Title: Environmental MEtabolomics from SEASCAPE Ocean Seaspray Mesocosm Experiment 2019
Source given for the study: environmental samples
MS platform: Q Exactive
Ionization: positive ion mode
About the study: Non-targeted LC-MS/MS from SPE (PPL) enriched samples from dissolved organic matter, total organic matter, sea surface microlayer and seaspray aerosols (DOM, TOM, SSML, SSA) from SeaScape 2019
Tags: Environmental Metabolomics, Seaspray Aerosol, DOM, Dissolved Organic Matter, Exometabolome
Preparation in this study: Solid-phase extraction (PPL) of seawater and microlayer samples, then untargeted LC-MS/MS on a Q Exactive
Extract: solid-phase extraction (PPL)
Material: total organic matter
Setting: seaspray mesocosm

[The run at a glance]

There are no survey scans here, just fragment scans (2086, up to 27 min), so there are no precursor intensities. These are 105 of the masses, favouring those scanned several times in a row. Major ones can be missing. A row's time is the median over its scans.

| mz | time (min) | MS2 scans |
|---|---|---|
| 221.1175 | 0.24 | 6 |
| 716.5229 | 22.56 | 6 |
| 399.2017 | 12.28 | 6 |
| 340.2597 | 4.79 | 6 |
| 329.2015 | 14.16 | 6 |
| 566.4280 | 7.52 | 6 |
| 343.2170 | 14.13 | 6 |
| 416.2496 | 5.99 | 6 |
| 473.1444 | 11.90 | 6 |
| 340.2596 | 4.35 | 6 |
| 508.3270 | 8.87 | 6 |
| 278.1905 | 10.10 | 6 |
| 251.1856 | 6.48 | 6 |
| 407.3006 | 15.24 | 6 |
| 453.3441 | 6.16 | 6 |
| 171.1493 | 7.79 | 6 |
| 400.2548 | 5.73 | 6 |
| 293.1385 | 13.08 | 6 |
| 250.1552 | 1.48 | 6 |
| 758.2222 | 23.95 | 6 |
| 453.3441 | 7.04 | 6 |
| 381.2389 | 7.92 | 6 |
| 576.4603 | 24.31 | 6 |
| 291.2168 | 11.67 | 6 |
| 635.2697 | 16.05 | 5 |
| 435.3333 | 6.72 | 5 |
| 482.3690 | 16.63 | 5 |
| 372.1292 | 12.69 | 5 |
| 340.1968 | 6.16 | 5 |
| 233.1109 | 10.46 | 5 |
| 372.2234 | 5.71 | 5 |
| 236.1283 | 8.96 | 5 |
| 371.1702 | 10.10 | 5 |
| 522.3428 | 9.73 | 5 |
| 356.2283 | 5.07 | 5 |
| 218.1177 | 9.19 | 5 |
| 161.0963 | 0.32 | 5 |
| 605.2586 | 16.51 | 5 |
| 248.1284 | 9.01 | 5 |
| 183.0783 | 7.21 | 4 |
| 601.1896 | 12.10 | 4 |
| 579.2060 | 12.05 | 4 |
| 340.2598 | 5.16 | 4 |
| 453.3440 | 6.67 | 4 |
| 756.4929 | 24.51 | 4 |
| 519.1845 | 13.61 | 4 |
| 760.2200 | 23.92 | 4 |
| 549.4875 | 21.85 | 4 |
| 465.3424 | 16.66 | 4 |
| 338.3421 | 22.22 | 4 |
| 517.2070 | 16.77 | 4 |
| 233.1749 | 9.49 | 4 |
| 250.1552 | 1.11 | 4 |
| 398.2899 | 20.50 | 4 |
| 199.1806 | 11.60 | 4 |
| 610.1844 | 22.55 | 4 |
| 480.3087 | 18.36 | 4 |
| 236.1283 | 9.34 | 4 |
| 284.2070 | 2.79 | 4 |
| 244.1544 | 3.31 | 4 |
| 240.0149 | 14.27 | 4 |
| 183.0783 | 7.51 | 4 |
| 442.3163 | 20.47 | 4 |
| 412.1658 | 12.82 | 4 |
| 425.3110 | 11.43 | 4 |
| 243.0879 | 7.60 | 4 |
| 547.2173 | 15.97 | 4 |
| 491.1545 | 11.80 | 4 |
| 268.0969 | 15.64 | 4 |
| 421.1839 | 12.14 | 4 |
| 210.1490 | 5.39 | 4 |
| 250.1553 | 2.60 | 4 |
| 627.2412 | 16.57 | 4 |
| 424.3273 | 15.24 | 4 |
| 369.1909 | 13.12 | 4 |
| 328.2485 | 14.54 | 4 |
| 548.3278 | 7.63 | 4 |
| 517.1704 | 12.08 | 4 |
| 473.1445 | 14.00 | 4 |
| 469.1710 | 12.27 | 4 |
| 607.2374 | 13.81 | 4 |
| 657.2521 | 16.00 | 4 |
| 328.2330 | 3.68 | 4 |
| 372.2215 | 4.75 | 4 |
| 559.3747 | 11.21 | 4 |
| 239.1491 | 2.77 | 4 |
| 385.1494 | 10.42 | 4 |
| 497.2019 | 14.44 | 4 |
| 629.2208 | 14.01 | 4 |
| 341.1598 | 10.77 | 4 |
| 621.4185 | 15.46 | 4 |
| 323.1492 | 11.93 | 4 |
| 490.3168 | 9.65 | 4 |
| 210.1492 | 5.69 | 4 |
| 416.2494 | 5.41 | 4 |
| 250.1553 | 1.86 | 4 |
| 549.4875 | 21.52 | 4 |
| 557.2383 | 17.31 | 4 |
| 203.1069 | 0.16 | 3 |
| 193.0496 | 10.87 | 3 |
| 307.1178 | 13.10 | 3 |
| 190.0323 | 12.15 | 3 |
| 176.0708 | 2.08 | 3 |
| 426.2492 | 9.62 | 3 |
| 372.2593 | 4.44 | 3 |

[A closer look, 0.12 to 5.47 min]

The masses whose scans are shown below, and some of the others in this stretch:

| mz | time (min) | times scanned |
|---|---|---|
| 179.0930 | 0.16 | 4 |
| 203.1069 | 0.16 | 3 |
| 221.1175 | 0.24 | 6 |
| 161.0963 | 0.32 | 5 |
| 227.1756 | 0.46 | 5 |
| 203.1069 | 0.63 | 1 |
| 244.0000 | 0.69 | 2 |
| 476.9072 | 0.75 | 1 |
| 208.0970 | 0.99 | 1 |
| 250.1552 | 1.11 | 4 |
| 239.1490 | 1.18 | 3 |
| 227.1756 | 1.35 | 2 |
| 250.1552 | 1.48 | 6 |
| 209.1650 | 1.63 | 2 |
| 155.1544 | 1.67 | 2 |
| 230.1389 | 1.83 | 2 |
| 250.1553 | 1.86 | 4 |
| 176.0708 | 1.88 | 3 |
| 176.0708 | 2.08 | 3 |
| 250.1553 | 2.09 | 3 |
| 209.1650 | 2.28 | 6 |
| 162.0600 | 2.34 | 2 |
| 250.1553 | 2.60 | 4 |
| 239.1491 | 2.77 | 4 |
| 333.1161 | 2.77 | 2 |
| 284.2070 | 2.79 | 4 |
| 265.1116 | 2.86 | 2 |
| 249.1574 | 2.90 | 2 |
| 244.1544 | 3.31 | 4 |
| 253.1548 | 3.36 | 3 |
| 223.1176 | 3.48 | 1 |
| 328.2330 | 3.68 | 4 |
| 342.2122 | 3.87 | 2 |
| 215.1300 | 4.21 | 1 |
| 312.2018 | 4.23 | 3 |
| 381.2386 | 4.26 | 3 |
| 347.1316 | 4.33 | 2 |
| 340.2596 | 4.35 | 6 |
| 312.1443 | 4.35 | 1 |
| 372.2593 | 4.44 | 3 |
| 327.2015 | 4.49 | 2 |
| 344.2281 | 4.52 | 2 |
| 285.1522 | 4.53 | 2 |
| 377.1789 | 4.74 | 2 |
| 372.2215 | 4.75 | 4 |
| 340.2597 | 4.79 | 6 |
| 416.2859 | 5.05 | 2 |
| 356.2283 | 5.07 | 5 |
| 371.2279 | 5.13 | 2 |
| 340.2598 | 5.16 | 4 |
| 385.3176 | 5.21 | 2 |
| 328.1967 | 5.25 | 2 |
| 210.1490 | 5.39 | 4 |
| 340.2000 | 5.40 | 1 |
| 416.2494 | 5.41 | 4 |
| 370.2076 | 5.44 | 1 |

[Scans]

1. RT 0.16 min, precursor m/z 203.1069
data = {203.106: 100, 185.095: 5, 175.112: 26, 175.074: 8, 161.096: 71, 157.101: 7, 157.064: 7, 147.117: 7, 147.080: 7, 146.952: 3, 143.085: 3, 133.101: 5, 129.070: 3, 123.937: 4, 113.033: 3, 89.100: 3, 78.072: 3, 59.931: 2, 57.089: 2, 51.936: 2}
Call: Composition C13H15O2+; not identified further.
Assigned peaks:
  129.070 C10H9+
  133.101 C10H13+
  143.085 C11H11+
  147.080 C10H11O+
  147.117 C11H15+
  157.064 C11H9O+
  157.101 C12H13+
  161.096 C11H13O+
  175.074 C11H11O2+
  175.112 C12H15O+
  203.106 C13H15O2+ precursor

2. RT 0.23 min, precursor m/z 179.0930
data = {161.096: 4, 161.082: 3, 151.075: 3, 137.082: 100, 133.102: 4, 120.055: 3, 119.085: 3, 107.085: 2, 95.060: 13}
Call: Composition C8H11N4O+; not identified further.
Assigned peaks:
  95.060 C5H7N2+
  137.082 C6H9N4+

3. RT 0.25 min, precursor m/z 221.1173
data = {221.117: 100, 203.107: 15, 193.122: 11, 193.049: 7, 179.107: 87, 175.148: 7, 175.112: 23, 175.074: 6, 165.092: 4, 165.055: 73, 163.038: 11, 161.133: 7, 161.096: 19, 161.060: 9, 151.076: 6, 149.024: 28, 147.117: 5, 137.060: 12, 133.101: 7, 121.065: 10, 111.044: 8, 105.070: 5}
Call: Composition C13H17O3+; not identified further.
Assigned peaks:
  105.070 C8H9+
  111.044 C6H7O2+
  121.065 C8H9O+
  133.101 C10H13+
  137.060 C8H9O2+
  147.117 C11H15+
  149.024 C8H5O3+
  151.076 C9H11O2+
  161.060 C10H9O2+
  161.096 C11H13O+
  163.038 C9H7O3+
  165.055 C9H9O3+
  165.092 C10H13O2+
  175.074 C11H11O2+
  175.112 C12H15O+
  179.107 C11H15O2+
  193.122 C12H17O2+
  203.107 C13H15O2+
  221.117 C13H17O3+ precursor

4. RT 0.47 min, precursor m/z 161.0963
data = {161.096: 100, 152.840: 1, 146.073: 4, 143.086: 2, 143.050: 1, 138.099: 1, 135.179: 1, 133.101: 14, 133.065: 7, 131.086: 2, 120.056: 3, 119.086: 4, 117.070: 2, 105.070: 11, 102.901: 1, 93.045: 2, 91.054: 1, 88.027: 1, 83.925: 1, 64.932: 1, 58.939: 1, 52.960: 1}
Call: Composition C11H13O+; not identified further.
Assigned peaks:
  91.054 C7H7+
  105.070 C8H9+
  117.070 C9H9+
  119.086 C9H11+
  120.056 C8H8O+•
  131.086 C10H11+
  133.065 C9H9O+
  133.101 C10H13+
  143.086 C11H11+
  146.073 C10H10O+•
  161.096 C11H13O+ precursor

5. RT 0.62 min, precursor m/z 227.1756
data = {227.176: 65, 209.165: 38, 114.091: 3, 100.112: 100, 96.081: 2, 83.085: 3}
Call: Composition C12H23N2O2+; not identified further.
Assigned peaks:
  100.112 C6H14N+
  209.165 C12H21N2O+
  227.176 C12H23N2O2+ precursor

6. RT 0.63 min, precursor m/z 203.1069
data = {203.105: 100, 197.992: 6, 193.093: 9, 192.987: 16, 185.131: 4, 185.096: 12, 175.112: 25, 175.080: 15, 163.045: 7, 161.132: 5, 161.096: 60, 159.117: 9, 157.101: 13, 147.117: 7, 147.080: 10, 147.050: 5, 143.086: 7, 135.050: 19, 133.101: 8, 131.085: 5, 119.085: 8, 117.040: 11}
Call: Composition C13H15O2+; not identified further.
Assigned peaks:
  119.085 C9H11+
  131.085 C10H11+
  133.101 C10H13+
  143.086 C11H11+
  147.080 C10H11O+
  147.117 C11H15+
  157.101 C12H13+
  159.117 C12H15+
  161.096 C11H13O+
  175.112 C12H15O+
  185.096 C13H13O+
  203.105 C13H15O2+ precursor

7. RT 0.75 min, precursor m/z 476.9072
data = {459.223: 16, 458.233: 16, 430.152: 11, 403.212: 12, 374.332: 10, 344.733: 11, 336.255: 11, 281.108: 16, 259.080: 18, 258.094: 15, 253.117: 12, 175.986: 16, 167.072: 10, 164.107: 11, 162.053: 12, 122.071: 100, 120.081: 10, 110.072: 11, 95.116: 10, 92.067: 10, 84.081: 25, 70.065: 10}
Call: Reads as inorganic or metal-containing ion. A better scan would help confirm this.

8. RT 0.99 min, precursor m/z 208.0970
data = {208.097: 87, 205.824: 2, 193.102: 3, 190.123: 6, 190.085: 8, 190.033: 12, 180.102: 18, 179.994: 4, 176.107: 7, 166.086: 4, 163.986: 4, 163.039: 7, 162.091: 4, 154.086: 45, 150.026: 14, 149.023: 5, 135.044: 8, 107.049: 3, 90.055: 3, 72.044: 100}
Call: Composition C11H14NO3+; not identified further.
Assigned peaks:
  72.044 C3H6NO+
  135.044 C8H7O2+
  149.023 C8H5O3+
  154.086 C8H12NO2+
  162.091 C10H12NO+
  163.039 C9H7O3+
  180.102 C10H14NO2+
  190.085 C11H12NO2+
  208.097 C11H14NO3+ precursor

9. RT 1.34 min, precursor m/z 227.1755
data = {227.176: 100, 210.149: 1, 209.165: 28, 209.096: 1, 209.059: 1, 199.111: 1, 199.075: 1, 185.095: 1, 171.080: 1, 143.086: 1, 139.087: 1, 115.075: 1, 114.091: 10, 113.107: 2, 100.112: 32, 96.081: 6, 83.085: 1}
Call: Composition C12H23N2O2+; not identified further.
Assigned peaks:
  96.081 C6H10N+
  100.112 C6H14N+
  113.107 C6H13N2+
  114.091 C6H12NO+
  209.165 C12H21N2O+
  227.176 C12H23N2O2+ precursor

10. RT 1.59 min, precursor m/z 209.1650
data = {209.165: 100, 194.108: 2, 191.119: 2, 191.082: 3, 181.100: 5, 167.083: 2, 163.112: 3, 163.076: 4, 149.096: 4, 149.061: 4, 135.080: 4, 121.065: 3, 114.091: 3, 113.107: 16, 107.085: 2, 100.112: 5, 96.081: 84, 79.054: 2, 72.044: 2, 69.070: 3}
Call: Composition C12H21N2O+; not identified further.
Assigned peaks:
  96.081 C6H10N+
  100.112 C6H14N+
  113.107 C6H13N2+
  135.080 C9H11O+
  149.096 C10H13O+
  209.165 C12H21N2O+ precursor

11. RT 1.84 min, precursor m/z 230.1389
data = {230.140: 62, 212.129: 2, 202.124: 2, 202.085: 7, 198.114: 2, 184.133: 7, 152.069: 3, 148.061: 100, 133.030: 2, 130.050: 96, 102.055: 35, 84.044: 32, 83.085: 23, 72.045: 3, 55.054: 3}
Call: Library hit: C1CCCCC1NC(CCC(=O)O)C(=O)O; C11H19NO4; [M+H]+.
Assigned peaks:
  55.054 C4H7+
  83.085 C6H11+ (piece *C1CCCCC1)
  84.044 C4H6NO+
  102.055 C4H8NO2+
  130.050 C5H8NO3+
  148.061 C5H10NO4+ (piece *NC(CCC(=O)O)C(=O)O)
  184.133 C10H18NO2+
  230.140 C11H20NO4+ precursor

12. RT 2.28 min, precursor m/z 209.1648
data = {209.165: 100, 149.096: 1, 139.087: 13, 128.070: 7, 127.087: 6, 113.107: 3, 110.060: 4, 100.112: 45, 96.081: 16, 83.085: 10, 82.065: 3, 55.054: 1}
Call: Composition C12H21N2O+; not identified further.
Assigned peaks:
  82.065 C5H8N+
  83.085 C6H11+
  96.081 C6H10N+
  100.112 C6H14N+
  110.060 C6H8NO+
  113.107 C6H13N2+
  127.087 C6H11N2O+
  139.087 C7H11N2O+
  209.165 C12H21N2O+ precursor

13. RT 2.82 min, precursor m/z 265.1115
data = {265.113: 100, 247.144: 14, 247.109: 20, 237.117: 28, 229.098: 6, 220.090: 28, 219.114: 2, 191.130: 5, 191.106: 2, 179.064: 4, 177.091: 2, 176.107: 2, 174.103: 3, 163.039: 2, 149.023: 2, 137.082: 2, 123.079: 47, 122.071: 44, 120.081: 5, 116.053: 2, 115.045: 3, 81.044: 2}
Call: Composition C12H17N4OS+; not identified further.
Assigned peaks:
  81.044 C4H5N2+
  116.053 C5H10NS+
  120.081 C8H10N+
  122.071 C6H8N3+
  123.079 C6H9N3+•
  137.082 C6H9N4+
  174.103 C10H12N3+
  176.107 C11H14NO+
  179.064 C9H11N2S+
  191.130 C10H15N4+
  220.090 C11H14N3S+
  237.117 C11H17N4S+
  265.113 C12H17N4OS+ precursor

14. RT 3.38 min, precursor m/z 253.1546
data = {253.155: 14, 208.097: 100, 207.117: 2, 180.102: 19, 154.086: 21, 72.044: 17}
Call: Ion C13H21N2O3+, likely [M+H]+ of C13H20N2O3; structure open.
Chance of each structure for C13H20N2O3 [M+H]+:
  COc1ccc(OC(=O)N(C)C)c(CN(C)C)c1: 0.06
  COc1ccc(CN(C)C)c(OC(=O)N(C)C)c1: 0.04
  none of these: 0.90
Assigned peaks:
  72.044 C3H6NO+
  154.086 C8H12NO2+
  180.102 C10H14NO2+
  208.097 C11H14NO3+
  253.155 C13H21N2O3+ precursor

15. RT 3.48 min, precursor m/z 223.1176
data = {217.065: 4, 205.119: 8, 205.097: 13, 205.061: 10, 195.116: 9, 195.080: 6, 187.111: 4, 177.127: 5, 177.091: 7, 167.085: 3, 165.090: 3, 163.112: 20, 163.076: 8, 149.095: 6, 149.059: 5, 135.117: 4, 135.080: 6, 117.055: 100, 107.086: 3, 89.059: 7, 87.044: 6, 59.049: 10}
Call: Small ions: 117.055 C5H9O3+, 89.059 C4H9O2+, 87.044 C4H7O2+, 59.049 C3H7O+. Ranked ion formulas (unconfirmed): C9H19O6+ 0.36. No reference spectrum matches.

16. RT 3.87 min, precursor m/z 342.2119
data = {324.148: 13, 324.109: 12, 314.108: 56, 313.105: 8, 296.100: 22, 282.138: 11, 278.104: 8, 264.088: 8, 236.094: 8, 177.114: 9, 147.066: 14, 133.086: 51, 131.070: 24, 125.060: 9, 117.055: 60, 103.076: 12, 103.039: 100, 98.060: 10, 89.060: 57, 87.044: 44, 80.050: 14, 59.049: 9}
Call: Ion C14H32NO8+, likely [M+NH4]+ of C14H28O8; structure open.
Assigned peaks:
  59.049 C3H7O+
  87.044 C4H7O2+
  89.060 C4H9O2+
  103.039 C4H7O3+
  103.076 C5H11O2+
  117.055 C5H9O3+
  125.060 C7H9O2+
  131.070 C6H11O3+
  133.086 C6H13O3+
  147.066 C6H11O4+

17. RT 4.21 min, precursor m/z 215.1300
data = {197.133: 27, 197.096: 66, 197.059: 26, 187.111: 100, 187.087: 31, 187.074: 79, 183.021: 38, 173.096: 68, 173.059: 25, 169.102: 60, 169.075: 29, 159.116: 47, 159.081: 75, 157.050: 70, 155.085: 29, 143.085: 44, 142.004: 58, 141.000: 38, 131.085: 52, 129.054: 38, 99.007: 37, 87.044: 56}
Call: Small ions: 159.116 C12H15+, 155.085 C12H11+, 143.085 C11H11+. No formula scored well. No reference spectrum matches.

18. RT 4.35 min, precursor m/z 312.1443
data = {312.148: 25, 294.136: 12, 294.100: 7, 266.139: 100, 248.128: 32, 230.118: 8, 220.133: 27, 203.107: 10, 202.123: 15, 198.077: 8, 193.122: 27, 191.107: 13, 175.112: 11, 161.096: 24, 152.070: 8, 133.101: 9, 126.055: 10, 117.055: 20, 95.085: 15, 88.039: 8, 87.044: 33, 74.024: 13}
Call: [M+H]+ of C15H21NO6. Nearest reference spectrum 3-Pyrrolidineacetic acid, 2-carboxy-4-[(1Z,3E,5R)-5-carboxy-1-methyl-1,3-hexadien-1-yl]-, (2S,3S,4S)-, CC(=CC=CC(C)C(=O)O)C1CNC(C(=O)O)C1CC(=O)O; the fit is partial, so an isomer is as likely.
Assigned peaks:
  74.024 C2H4NO2+
  88.039 C3H6NO2+
  95.085 C7H11+
  126.055 C6H8NO2+
  133.101 C10H13+
  152.070 C8H10NO2+
  161.096 C11H13O+
  175.112 C12H15O+
  191.107 C12H15O2+
  193.122 C12H17O2+
  198.077 C9H12NO4+
  202.123 C13H16NO+
  203.107 C13H15O2+
  220.133 C13H18NO2+
  230.118 C14H16NO2+
  248.128 C14H18NO3+
  266.139 C14H20NO4+

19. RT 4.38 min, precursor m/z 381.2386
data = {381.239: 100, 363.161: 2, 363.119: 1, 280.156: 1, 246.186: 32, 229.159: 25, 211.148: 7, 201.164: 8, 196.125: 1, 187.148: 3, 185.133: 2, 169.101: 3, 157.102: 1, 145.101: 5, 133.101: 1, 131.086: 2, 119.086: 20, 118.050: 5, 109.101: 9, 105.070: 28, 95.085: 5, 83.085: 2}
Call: Level 4: C20H32N2O5 | [M+H]+.
Assigned peaks:
  83.085 C6H11+
  95.085 C7H11+
  105.070 C8H9+
  109.101 C8H13+
  118.050 C4H8NO3+
  119.086 C9H11+
  131.086 C10H11+
  133.101 C10H13+
  145.101 C11H13+
  169.101 C13H13+
  185.133 C14H17+
  187.148 C14H19+
  201.164 C15H21+
  229.159 C16H21O+
  246.186 C16H24NO+
  381.239 C20H33N2O5+ precursor

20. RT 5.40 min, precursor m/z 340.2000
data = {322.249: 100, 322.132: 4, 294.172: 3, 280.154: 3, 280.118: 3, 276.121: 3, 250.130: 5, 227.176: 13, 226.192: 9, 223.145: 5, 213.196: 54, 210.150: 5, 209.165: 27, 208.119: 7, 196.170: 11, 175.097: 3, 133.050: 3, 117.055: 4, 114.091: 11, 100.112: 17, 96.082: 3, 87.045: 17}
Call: Small ions: 114.091 C6H12NO+, 100.112 C6H14N+. No formula scored well. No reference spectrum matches.

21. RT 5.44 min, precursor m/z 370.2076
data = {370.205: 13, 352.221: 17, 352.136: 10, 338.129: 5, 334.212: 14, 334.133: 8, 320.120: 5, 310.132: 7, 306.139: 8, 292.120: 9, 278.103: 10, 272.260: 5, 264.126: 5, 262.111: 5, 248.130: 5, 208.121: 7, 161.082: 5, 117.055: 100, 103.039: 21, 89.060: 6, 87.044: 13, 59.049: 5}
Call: Ion C15H32NO9+, likely [M+NH4]+ of C15H28O9; structure open. Class: Carboxylic acids and derivatives.
Chance of each structure for C15H28O9 [M+NH4]+:
  COC(=O)CCOCCOCCOCCOCCOCCC(=O)O: 0.17
  COC(=O)CCOCCOCCOCCOCCOCC(=O)OC: 0.09
  CCOC(=O)COCCOCCOCCOCCOCC(=O)OC (in silico): 0.08
  COC(=O)COCCOCCOCCOCCOCCOC(C)=O: 0.04
  none of these: 0.62
Assigned peaks:
  59.049 C3H7O+
  87.044 C4H7O2+
  89.060 C4H9O2+
  103.039 C4H7O3+
  117.055 C5H9O3+
  370.205 C15H32NO9+ precursor

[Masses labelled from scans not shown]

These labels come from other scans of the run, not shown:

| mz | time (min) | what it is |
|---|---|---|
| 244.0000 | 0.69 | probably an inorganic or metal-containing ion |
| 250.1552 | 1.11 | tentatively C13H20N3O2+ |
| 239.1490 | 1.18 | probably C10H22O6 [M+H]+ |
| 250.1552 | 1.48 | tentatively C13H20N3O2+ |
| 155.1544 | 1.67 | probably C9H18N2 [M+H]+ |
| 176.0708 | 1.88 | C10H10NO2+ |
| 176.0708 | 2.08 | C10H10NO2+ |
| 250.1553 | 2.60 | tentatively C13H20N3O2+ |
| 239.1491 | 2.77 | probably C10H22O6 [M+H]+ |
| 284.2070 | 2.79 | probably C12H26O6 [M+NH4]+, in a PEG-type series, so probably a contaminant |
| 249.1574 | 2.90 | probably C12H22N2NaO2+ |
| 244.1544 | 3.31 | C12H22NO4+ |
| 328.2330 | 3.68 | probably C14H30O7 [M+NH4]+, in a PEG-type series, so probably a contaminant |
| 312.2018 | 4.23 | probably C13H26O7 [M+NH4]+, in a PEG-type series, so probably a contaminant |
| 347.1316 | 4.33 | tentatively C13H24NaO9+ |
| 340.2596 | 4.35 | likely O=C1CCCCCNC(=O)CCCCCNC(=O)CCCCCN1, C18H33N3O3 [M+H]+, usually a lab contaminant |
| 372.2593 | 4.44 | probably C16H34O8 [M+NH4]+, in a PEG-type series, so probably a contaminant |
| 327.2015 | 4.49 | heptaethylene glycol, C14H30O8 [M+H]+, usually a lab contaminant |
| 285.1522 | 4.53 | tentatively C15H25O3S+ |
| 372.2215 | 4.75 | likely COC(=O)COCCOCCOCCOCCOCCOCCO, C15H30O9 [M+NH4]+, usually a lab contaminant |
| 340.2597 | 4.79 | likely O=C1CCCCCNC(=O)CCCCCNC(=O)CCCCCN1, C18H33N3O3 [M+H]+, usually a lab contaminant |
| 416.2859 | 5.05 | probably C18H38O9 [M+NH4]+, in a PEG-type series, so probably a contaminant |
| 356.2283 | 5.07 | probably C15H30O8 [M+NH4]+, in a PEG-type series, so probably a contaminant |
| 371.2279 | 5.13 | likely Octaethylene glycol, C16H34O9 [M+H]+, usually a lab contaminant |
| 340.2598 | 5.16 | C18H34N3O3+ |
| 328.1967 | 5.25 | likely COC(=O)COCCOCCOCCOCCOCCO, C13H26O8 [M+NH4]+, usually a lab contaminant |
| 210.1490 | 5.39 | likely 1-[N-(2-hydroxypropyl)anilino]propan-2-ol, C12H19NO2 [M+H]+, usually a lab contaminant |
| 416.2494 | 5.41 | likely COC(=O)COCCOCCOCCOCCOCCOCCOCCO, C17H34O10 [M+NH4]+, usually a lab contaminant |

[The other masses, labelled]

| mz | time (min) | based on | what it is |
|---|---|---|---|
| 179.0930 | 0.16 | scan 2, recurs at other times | C8H11N4O+ (perhaps background, or a peak's tail) |
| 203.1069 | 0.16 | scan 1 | C13H15O2+ |
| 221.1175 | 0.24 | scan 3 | C13H17O3+ |
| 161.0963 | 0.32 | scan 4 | C11H13O+ |
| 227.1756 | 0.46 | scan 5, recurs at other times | C12H23N2O2+ (perhaps background, or a peak's tail) |
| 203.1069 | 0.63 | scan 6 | C13H15O2+ |
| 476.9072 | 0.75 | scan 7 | probably an inorganic or metal-containing ion |
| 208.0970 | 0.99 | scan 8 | C11H14NO3+ |
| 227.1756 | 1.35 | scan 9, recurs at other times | C12H23N2O2+ (perhaps background, or a peak's tail) |
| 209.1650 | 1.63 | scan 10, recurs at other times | C12H21N2O+ (perhaps background, or a peak's tail) |
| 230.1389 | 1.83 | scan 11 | putatively O=C(O)CCC(NC1CCCCC1)C(=O)O, C11H19NO4 [M+H]+ |
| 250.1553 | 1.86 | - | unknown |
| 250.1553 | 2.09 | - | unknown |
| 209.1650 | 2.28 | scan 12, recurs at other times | C12H21N2O+ (perhaps background, or a peak's tail) |
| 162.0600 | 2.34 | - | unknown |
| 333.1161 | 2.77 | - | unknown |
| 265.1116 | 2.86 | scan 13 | C12H17N4OS+ |
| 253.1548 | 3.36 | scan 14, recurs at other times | probably C13H20N2O3 [M+H]+ (perhaps background, or a peak's tail) |
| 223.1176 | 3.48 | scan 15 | unknown |
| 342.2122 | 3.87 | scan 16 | probably C14H28O8 [M+NH4]+ |
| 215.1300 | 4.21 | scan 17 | unknown |
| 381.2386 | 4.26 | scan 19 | probably C20H32N2O5 [M+H]+ |
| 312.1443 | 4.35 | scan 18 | tentatively 3-Pyrrolidineacetic acid, 2-carboxy-4-[(1Z,3E,5R)-5-carboxy-1-methyl-1,3-hexadien-1-yl]-, (2S,3S,4S)- or an isomer, C15H21NO6 [M+H]+ |
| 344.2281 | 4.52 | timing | probably [M+NH4]+ of the molecule that gives 327.2015 (heptaethylene glycol), usually a lab contaminant |
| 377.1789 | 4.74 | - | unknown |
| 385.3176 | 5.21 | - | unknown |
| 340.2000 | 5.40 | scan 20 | unknown |
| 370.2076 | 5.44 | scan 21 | probably C15H28O9 [M+NH4]+ |

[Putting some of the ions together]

- At 4.49 min, 2 masses probably come from one molecule, heptaethylene glycol (C14H30O8), usually a lab contaminant: 327.2015 [M+H]+ and 344.2281 [M+NH4]+.